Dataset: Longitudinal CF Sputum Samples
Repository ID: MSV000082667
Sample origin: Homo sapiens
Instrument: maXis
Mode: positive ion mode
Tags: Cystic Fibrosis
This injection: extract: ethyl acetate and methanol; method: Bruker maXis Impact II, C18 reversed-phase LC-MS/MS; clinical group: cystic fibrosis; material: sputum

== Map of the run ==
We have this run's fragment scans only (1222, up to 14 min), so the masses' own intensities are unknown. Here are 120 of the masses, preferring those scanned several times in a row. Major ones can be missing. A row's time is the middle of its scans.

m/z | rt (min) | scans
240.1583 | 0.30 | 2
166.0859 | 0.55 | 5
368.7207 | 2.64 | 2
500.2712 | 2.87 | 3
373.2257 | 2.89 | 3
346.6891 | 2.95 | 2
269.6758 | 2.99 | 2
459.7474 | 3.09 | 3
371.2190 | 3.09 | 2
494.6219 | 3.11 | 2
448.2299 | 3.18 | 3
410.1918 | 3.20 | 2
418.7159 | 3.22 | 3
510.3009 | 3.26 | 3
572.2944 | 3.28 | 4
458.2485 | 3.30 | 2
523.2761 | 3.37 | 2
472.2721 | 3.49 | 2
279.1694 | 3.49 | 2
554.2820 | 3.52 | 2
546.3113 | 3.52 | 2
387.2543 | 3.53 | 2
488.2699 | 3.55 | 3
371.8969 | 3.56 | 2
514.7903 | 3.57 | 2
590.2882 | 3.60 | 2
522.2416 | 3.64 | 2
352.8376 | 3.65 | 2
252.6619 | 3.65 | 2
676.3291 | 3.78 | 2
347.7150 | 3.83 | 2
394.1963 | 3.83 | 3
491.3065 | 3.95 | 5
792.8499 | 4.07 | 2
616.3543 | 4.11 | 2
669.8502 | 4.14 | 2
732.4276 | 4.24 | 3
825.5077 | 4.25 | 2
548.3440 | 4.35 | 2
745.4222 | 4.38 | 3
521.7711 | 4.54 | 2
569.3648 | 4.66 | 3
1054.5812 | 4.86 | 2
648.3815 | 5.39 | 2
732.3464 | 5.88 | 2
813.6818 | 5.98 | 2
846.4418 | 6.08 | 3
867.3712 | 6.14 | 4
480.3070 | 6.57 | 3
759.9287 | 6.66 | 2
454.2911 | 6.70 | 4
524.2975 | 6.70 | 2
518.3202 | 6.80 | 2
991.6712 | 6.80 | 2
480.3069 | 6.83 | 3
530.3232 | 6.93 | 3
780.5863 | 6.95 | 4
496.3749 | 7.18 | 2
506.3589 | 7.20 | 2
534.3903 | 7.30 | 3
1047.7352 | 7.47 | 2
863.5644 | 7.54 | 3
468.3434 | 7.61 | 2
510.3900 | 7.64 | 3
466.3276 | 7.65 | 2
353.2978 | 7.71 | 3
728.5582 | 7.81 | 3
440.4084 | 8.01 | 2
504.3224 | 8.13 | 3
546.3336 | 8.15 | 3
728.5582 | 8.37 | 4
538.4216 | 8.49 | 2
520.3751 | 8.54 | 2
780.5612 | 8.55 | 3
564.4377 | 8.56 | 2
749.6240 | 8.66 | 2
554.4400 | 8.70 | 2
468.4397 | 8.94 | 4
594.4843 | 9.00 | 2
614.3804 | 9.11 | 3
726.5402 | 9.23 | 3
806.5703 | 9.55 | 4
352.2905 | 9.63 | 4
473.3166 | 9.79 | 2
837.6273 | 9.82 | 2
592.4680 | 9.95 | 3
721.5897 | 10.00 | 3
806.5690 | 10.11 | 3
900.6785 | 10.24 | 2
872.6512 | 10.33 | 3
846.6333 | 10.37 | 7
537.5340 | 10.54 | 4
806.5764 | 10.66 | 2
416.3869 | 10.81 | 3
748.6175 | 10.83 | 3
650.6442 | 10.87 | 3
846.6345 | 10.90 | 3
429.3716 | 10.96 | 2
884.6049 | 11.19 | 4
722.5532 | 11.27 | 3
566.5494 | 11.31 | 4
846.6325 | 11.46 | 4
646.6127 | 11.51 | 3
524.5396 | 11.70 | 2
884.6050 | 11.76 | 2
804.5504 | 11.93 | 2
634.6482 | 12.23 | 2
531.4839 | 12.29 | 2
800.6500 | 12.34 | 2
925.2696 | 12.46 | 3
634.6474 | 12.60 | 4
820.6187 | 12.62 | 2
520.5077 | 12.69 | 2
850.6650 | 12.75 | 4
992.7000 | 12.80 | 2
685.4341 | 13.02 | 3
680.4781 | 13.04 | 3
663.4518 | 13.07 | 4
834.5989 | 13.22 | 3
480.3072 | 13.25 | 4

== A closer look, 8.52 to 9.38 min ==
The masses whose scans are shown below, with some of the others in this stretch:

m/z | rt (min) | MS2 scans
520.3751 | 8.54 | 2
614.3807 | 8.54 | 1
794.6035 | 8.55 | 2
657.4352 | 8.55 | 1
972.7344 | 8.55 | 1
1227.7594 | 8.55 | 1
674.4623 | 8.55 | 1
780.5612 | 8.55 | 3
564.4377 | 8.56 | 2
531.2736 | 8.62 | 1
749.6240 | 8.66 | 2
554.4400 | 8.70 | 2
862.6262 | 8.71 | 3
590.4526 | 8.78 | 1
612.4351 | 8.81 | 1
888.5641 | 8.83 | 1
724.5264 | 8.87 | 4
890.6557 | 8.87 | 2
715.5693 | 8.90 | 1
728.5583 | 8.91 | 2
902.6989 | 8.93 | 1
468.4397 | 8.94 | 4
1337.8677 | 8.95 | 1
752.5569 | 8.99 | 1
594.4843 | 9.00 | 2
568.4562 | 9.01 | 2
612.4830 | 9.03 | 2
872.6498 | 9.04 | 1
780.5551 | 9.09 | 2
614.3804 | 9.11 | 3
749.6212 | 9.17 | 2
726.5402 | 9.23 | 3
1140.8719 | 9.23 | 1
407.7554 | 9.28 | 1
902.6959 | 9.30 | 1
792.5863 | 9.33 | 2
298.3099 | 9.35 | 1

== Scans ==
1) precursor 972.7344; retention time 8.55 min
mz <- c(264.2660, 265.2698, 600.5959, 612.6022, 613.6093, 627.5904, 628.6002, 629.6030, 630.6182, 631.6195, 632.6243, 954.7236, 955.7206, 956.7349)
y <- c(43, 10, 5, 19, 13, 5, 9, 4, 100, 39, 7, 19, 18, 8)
Ion C54H102NO13+, likely [M+H]+ of C54H101NO13; structure open. Estimated probability 0.96. Class: Sphingolipids.
Peak assignments:
m/z 954.7236 C54H100NO12+
m/z 630.6182 C42H80NO2+
m/z 629.6030 C39H81O5+
m/z 628.6002 C42H78NO2+
m/z 627.5904 C39H79O5+
m/z 613.6093 C39H81O4+

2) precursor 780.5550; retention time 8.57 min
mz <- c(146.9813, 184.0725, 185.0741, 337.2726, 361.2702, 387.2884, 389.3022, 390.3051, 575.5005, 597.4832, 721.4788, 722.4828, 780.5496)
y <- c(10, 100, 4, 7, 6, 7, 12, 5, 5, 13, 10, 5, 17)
Ion C44H79NO8P+, likely [M+H]+ of C44H78NO8P; structure open. This scan alone may not settle the call. Estimated probability 0.83.
Peak assignments:
m/z 780.5496 precursor
m/z 721.4788 C41H70O8P+
m/z 575.5005 C37H67O4+
m/z 389.3022 C25H41O3+
m/z 387.2884 C25H39O3+
m/z 337.2726 C21H37O3+

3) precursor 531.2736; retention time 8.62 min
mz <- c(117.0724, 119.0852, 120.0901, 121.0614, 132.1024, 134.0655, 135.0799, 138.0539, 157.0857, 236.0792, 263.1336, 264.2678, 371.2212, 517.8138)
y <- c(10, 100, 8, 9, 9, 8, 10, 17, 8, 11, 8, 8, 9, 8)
Tentative composition C34H35N4O2+. Estimated probability 0.59.
Peak assignments:
m/z 371.2212 C24H27N4+
m/z 138.0539 C7H8NO2+
m/z 135.0799 C9H11O+
m/z 132.1024 C6H14NO2+
m/z 119.0852 C9H11+

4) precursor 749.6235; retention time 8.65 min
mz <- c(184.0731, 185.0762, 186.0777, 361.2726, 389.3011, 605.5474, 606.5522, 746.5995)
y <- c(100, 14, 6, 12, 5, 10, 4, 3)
Probably PC O-34:0, C42H86NO7P, as [M+H]+. What was isolated is the M+1 isotope of that ion. Estimated probability 0.74.

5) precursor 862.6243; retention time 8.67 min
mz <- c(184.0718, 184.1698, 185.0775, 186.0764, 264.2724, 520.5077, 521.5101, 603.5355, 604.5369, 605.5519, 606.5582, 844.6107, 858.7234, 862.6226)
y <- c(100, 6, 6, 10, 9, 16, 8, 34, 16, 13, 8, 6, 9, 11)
[M+H]+ of PC 42:6, C50H88NO8P (rule-based lipid annotation).
Peak assignments:
m/z 862.6226 precursor
m/z 520.5077 C34H66NO2+
m/z 186.0764 C8H12NO4+
m/z 184.1698 C11H22NO+

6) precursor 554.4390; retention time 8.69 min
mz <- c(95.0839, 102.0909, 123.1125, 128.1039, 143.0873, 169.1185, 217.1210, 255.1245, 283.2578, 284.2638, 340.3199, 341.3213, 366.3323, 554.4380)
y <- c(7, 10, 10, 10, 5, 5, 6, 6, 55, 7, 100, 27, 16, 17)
Composition C32H60NO6+; not identified further. This scan alone may not settle the call.

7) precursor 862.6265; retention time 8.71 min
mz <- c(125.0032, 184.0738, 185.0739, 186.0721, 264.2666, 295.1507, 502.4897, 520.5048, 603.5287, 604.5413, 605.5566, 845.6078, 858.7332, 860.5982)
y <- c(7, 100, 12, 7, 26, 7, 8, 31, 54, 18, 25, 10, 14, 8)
PC 42:6, C50H88NO8P, [M+H]+; phosphatidylcholine by its class-specific fragments.
Peak assignments:
m/z 520.5048 C34H66NO2+
m/z 264.2666 C18H34N+

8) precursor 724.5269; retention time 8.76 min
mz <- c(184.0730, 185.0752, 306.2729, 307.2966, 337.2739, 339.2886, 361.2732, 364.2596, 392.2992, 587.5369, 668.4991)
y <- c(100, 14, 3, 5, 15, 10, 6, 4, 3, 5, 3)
Composition C41H75NO7P+; not identified further. Estimated probability 0.94.
Peak assignments:
m/z 587.5369 C39H71O3+
m/z 361.2732 C23H37O3+
m/z 339.2886 C21H39O3+
m/z 337.2739 C21H37O3+

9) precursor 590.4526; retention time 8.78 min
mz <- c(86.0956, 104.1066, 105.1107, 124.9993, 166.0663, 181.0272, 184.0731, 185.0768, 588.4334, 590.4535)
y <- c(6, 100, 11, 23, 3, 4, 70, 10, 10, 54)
A weak lead: LPC O-24:2, C32H64NO6P, [M+H]+. Estimated probability 0.52.
Peak assignments:
m/z 590.4535 precursor
m/z 124.9993 C2H6O4P+
m/z 104.1066 C5H14NO+
m/z 86.0956 C5H12N+

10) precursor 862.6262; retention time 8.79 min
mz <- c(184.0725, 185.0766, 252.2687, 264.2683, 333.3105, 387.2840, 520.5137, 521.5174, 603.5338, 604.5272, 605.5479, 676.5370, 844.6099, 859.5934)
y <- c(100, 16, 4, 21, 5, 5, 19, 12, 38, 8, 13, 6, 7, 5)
Lipid: PC 42:6 (C50H88NO8P, [M+H]+). Only the total of carbons and double bonds is known.
Peak assignments:
m/z 605.5479 C39H73O4+
m/z 604.5272 C38H70NO4+
m/z 603.5338 C39H71O4+
m/z 264.2683 C18H34N+
m/z 252.2687 C17H34N+

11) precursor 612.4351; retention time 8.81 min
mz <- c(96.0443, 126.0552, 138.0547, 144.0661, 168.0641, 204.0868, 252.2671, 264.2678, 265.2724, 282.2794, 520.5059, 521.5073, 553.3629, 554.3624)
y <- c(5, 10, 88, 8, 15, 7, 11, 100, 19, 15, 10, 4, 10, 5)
Elutes with scan 9, and the two masses fit one molecule, C32H64NO6P, as [M+H]+ there and [M+Na]+ here. A weak lead: LPC O-24:2, C32H64NO6P, [M+Na]+. Another ion of the same compound would help confirm this. Estimated probability 0.85.
Peak assignments:
m/z 553.3629 C29H55NaO6P+
m/z 282.2794 C18H36NO+
m/z 264.2678 C18H34N+
m/z 252.2671 C17H34N+
m/z 168.0641 C8H10NO3+
m/z 144.0661 C6H10NO3+
m/z 138.0547 C7H8NO2+
m/z 126.0552 C6H8NO2+
m/z 96.0443 C5H6NO+

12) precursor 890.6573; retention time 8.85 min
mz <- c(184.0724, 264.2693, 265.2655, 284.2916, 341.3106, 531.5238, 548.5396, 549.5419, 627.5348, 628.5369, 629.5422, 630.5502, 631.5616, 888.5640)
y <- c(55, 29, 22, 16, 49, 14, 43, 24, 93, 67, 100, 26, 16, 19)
Level 3: PC 44:6 | C52H92NO8P | [M+H]+.
Peak assignments:
m/z 631.5616 C41H75O4+
m/z 627.5348 C41H71O4+
m/z 548.5396 C36H70NO2+

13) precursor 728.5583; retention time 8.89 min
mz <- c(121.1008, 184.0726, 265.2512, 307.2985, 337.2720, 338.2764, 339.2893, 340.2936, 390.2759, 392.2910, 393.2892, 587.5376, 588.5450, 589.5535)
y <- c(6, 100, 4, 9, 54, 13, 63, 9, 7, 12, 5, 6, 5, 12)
Composition C41H79NO7P+; not identified further. Estimated probability 1.00.
Peak assignments:
m/z 589.5535 C39H73O3+
m/z 588.5450 C35H75NO3P+
m/z 587.5376 C39H71O3+
m/z 392.2910 C20H43NO4P+
m/z 390.2759 C20H41NO4P+
m/z 339.2893 C21H39O3+
m/z 337.2720 C21H37O3+
m/z 307.2985 C21H39O+
m/z 265.2512 C18H33O+
m/z 121.1008 C9H13+

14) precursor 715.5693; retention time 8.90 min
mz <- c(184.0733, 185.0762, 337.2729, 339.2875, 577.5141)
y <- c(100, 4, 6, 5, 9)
Fragments are those of a sphingomyelin. Mass fits SM 35:2;O2, C40H79N2O6P, as [M+H]+.
Peak assignments:
m/z 339.2875 C21H39O3+
m/z 337.2729 C21H37O3+

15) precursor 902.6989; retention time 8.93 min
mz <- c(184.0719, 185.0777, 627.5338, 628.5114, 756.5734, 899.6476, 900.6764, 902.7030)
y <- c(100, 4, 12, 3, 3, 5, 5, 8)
A weak lead: PC O-46:7, C54H96NO7P, [M+H]+. Estimated probability 0.58.
Peak assignments:
m/z 902.7030 precursor
m/z 627.5338 C41H71O4+

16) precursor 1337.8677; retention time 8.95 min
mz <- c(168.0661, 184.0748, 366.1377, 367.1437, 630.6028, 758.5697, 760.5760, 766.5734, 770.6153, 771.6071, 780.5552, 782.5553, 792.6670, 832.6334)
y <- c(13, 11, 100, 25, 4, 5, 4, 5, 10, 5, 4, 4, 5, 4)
Tentative composition C68H125N2O23+. This scan alone may not settle the call. Estimated probability 0.81.
Possible structures for C68H124N2O23 [M+H]+ (probability):
Gb4Cer d18:1/24:1, CCCCCCCCC=CCCCCCCCCCCCCCC(=O)NC(COC1OC(CO)C(OC2OC(CO)C(OC3OC(CO)C(O)C(OC4OC(CO)C(O)C(O)C4NC(C)=O)C3O)C(O)C2O)C(O)C1O)C(O)C=CCCCCCCCCCCCCC 10%
GA1 d20:0/22:2, CCCCCC=CCC=CCCCCCCCCCCCC(=O)NC(COC1OC(CO)C(OC2OC(CO)C(OC3OC(CO)C(O)C(OC4OC(CO)C(O)C(O)C4O)C3NC(C)=O)C(O)C2O)C(O)C1O)C(O)CCCCCCCCCCCCCCCCC 7%
GA1 d18:1/24:1, CCCCCCCCC=CCCCCCCCCCCCCCC(=O)NC(COC1OC(CO)C(OC2OC(CO)C(OC3OC(CO)C(O)C(OC4OC(CO)C(O)C(O)C4O)C3NC(C)=O)C(O)C2O)C(O)C1O)C(O)C=CCCCCCCCCCCCCC 6%
iGb4Cer d18:1/24:1, CCCCCCCCC=CCCCCCCCCCCCCCC(=O)NC(COC1OC(CO)C(OC2OC(CO)C(O)C(OC3OC(CO)C(O)C(OC4OC(CO)C(O)C(O)C4NC(C)=O)C3O)C2O)C(O)C1O)C(O)C=CCCCCCCCCCCCCC 4%
CCCCCCCCC=CCCCCCCCCCCCCCC(=O)NC(COC1OC(CO)C(OC2OC(CO)C(O)C(OC3OC(CO)C(OC4OC(CO)C(O)C(O)C4O)C(O)C3NC(C)=O)C2O)C(O)C1O)C(O)C=CCCCCCCCCCCCCC 4%
something else 69%
Peak assignments:
m/z 366.1377 C14H24NO10+

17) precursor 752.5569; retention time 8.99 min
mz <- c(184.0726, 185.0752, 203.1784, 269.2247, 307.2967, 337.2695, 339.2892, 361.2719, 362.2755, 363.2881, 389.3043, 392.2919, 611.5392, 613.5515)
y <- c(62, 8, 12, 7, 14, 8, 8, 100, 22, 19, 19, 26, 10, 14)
Composition C41H80NNaO7P+; not identified further. Another ion of the same compound would help confirm this. Estimated probability 0.92.
Peak assignments:
m/z 613.5515 C39H74NaO3+
m/z 389.3043 C25H41O3+
m/z 363.2881 C23H39O3+
m/z 339.2892 C21H39O3+
m/z 337.2695 C19H38NaO3+
m/z 307.2967 C19H40NaO+
m/z 269.2247 C20H29+
m/z 203.1784 C15H23+

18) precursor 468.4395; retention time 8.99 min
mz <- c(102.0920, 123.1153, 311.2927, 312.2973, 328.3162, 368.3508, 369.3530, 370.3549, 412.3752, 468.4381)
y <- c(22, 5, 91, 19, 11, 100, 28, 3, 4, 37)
[M+H]+ of C29H57NO3; a weak lead is CCCCCCCCCCCCCCCCCC(=O)OCCN1C(C)(C)CC(O)CC1(C)C or something close to it. This scan alone may not settle the call. Estimated probability 0.70.
Peak assignments:
m/z 468.4381 precursor
m/z 368.3508 C23H46NO2+
m/z 311.2927 C20H39O2+
m/z 102.0920 C5H12NO+

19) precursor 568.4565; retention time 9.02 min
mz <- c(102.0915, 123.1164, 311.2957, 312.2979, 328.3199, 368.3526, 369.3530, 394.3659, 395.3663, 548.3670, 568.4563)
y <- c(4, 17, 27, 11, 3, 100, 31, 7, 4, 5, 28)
Ion C33H62NO6+, likely [M+H]+ of C33H61NO6; structure open. This scan alone may not settle the call. Estimated probability 0.82.
Possible structures for C33H61NO6 [M+H]+ (probability):
CCCCCCCCCCCCCCCCCC(=O)OCCN1C(C)(C)CC(OC(=O)CCC(=O)O)CC1(C)C (in silico) 18%
something else 82%
Peak assignments:
m/z 568.4563 precursor
m/z 394.3659 C25H48NO2+
m/z 368.3526 C23H46NO2+
m/z 123.1164 C9H15+
m/z 102.0915 C5H12NO+

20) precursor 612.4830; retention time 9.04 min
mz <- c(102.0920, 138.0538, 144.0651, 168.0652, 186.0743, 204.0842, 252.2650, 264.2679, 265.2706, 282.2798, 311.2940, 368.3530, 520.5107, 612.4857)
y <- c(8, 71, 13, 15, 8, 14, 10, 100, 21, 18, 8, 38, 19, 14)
Tentative composition C35H66NO7+. Estimated probability 0.51.
Peak assignments:
m/z 612.4857 precursor
m/z 368.3530 C23H46NO2+
m/z 311.2940 C20H39O2+
m/z 264.2679 C18H34N+
m/z 168.0652 C8H10NO3+
m/z 144.0651 C6H10NO3+
m/z 138.0538 C7H8NO2+
m/z 102.0920 C5H12NO+

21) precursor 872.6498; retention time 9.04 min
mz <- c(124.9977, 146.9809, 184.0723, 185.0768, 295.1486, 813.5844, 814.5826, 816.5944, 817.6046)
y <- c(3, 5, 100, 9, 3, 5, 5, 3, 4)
Tentative composition C52H91NO7P+. This scan alone may not settle the call. Estimated probability 0.73.
Peak assignments:
m/z 817.6046 C49H86O7P+

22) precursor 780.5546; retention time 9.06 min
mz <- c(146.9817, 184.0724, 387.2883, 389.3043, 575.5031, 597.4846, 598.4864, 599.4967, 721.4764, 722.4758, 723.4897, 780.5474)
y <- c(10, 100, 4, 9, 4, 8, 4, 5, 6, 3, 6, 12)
Tentative composition C42H80NNaO8P+. Estimated probability 0.62. Class: Glycerophospholipids.
Peak assignments:
m/z 780.5474 precursor
m/z 723.4897 C39H73NaO8P+
m/z 721.4764 C39H71NaO8P+
m/z 599.4967 C37H68NaO4+
m/z 575.5031 C37H67O4+
m/z 389.3043 C25H41O3+
m/z 387.2883 C25H39O3+
m/z 146.9817 C2H5NaO4P+

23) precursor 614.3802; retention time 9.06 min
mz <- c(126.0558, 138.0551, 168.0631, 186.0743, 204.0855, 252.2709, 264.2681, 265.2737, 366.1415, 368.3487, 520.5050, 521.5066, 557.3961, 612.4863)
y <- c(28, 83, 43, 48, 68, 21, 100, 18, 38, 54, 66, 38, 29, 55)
Low-mass fragments fit 138.0551 C7H8NO2+.

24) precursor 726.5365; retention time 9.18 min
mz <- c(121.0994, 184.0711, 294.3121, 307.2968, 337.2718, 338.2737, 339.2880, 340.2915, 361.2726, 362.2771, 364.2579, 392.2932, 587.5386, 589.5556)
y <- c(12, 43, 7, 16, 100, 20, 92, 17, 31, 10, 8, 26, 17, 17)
Ion C41H77NO7P+, likely [M+H]+ of C41H76NO7P; structure open. Estimated probability 0.96.
Peak assignments:
m/z 589.5556 C39H73O3+
m/z 587.5386 C39H71O3+
m/z 361.2726 C23H37O3+
m/z 339.2880 C21H39O3+
m/z 337.2718 C21H37O3+

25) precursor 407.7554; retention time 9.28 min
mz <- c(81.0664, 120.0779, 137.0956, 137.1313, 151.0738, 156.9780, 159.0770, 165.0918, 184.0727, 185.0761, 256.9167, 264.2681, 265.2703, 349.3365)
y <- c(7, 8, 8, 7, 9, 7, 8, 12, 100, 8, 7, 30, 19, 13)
Low-mass fragments fit 137.1313 C10H17+, 137.0956 C9H13O+.

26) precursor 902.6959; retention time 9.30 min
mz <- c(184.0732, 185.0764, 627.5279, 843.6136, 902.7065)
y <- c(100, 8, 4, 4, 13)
Tentative composition C54H97NO7P+. Estimated probability 0.67.

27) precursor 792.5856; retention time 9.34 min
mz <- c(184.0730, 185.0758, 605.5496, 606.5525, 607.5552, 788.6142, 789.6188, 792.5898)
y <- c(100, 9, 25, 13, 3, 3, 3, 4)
Tentative composition C44H84NNaO7P+. Another ion of the same compound would help confirm this. Estimated probability 0.62.
Peak assignments:
m/z 792.5898 precursor
m/z 605.5496 C39H73O4+

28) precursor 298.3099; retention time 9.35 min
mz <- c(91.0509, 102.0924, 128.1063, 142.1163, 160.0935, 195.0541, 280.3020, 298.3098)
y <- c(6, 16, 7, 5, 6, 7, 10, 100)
Tentative composition C19H40NO+.

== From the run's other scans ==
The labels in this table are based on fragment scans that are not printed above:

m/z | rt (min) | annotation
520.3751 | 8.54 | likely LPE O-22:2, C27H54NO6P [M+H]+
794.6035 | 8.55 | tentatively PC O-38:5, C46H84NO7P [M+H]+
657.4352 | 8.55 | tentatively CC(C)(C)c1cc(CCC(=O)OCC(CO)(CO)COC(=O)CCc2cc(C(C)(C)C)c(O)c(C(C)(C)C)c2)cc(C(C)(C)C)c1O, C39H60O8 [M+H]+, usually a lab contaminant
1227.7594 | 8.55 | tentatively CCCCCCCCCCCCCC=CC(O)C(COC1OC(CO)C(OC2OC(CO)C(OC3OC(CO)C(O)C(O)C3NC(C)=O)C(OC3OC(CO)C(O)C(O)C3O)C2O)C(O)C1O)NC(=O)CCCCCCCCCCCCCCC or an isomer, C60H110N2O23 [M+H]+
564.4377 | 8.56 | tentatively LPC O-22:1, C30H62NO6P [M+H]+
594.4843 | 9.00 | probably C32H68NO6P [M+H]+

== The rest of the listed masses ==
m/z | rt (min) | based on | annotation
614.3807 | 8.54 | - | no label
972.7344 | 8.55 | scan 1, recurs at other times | probably C54H101NO13 [M+H]+ (perhaps background, or a peak's tail)
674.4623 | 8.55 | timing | probably [M+NH4]+ of the molecule that gives 657.4352 (C39H60O8), usually a lab contaminant
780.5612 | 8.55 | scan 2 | probably C44H78NO8P [M+H]+
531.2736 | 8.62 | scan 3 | tentatively C34H35N4O2+
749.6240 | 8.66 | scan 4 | perhaps an isotope peak of C42H87NO7P+
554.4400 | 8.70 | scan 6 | probably C32H60NO6+
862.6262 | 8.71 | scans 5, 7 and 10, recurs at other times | PC 42:6, C50H88NO8P [M+H]+ (perhaps background, or a peak's tail)
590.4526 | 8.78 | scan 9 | tentatively LPC O-24:2, C32H64NO6P [M+H]+
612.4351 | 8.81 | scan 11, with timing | probably [M+Na]+ of the molecule that gives 590.4526 (tentatively LPC O-24:2)
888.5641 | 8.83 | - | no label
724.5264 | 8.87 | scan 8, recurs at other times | C41H75NO7P+ (perhaps background, or a peak's tail)
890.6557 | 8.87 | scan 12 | PC 44:6, C52H92NO8P [M+H]+
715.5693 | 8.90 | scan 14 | SM 35:2;O2, C40H79N2O6P [M+H]+
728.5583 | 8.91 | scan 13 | C41H79NO7P+
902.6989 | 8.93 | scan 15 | tentatively PC O-46:7, C54H96NO7P [M+H]+
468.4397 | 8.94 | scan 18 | tentatively CCCCCCCCCCCCCCCCCC(=O)OCCN1C(C)(C)CC(O)CC1(C)C or an isomer, C29H57NO3 [M+H]+, usually a lab contaminant
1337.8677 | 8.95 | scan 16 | tentatively C68H125N2O23+
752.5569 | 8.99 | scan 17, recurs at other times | probably C41H80NNaO7P+ (perhaps background, or a peak's tail)
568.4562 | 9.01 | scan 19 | probably C33H61NO6 [M+H]+
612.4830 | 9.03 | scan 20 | tentatively C35H66NO7+
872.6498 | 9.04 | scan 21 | tentatively C52H91NO7P+
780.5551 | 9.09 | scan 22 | tentatively C42H80NNaO8P+
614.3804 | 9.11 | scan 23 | no label
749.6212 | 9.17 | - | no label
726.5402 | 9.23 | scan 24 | probably C41H76NO7P [M+H]+
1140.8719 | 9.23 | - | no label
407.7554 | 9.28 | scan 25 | no label
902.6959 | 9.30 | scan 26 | tentatively C54H97NO7P+
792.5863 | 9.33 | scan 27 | tentatively C44H84NNaO7P+
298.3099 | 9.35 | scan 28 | tentatively C19H40NO+

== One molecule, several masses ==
- At 8.55 min, 2 masses probably come from one molecule, tentatively CC(C)(C)c1cc(CCC(=O)OCC(CO)(CO)COC(=O)CCc2cc(C(C)(C)C)c(O)c(C(C)(C)C)c2)cc(C(C)(C)C)c1O (C39H60O8), usually a lab contaminant: 657.4352 [M+H]+ and 674.4623 [M+NH4]+.
- At 8.78 min, 2 masses probably come from one molecule, tentatively LPC O-24:2 (C32H64NO6P): 590.4526 [M+H]+ and 612.4351 [M+Na]+.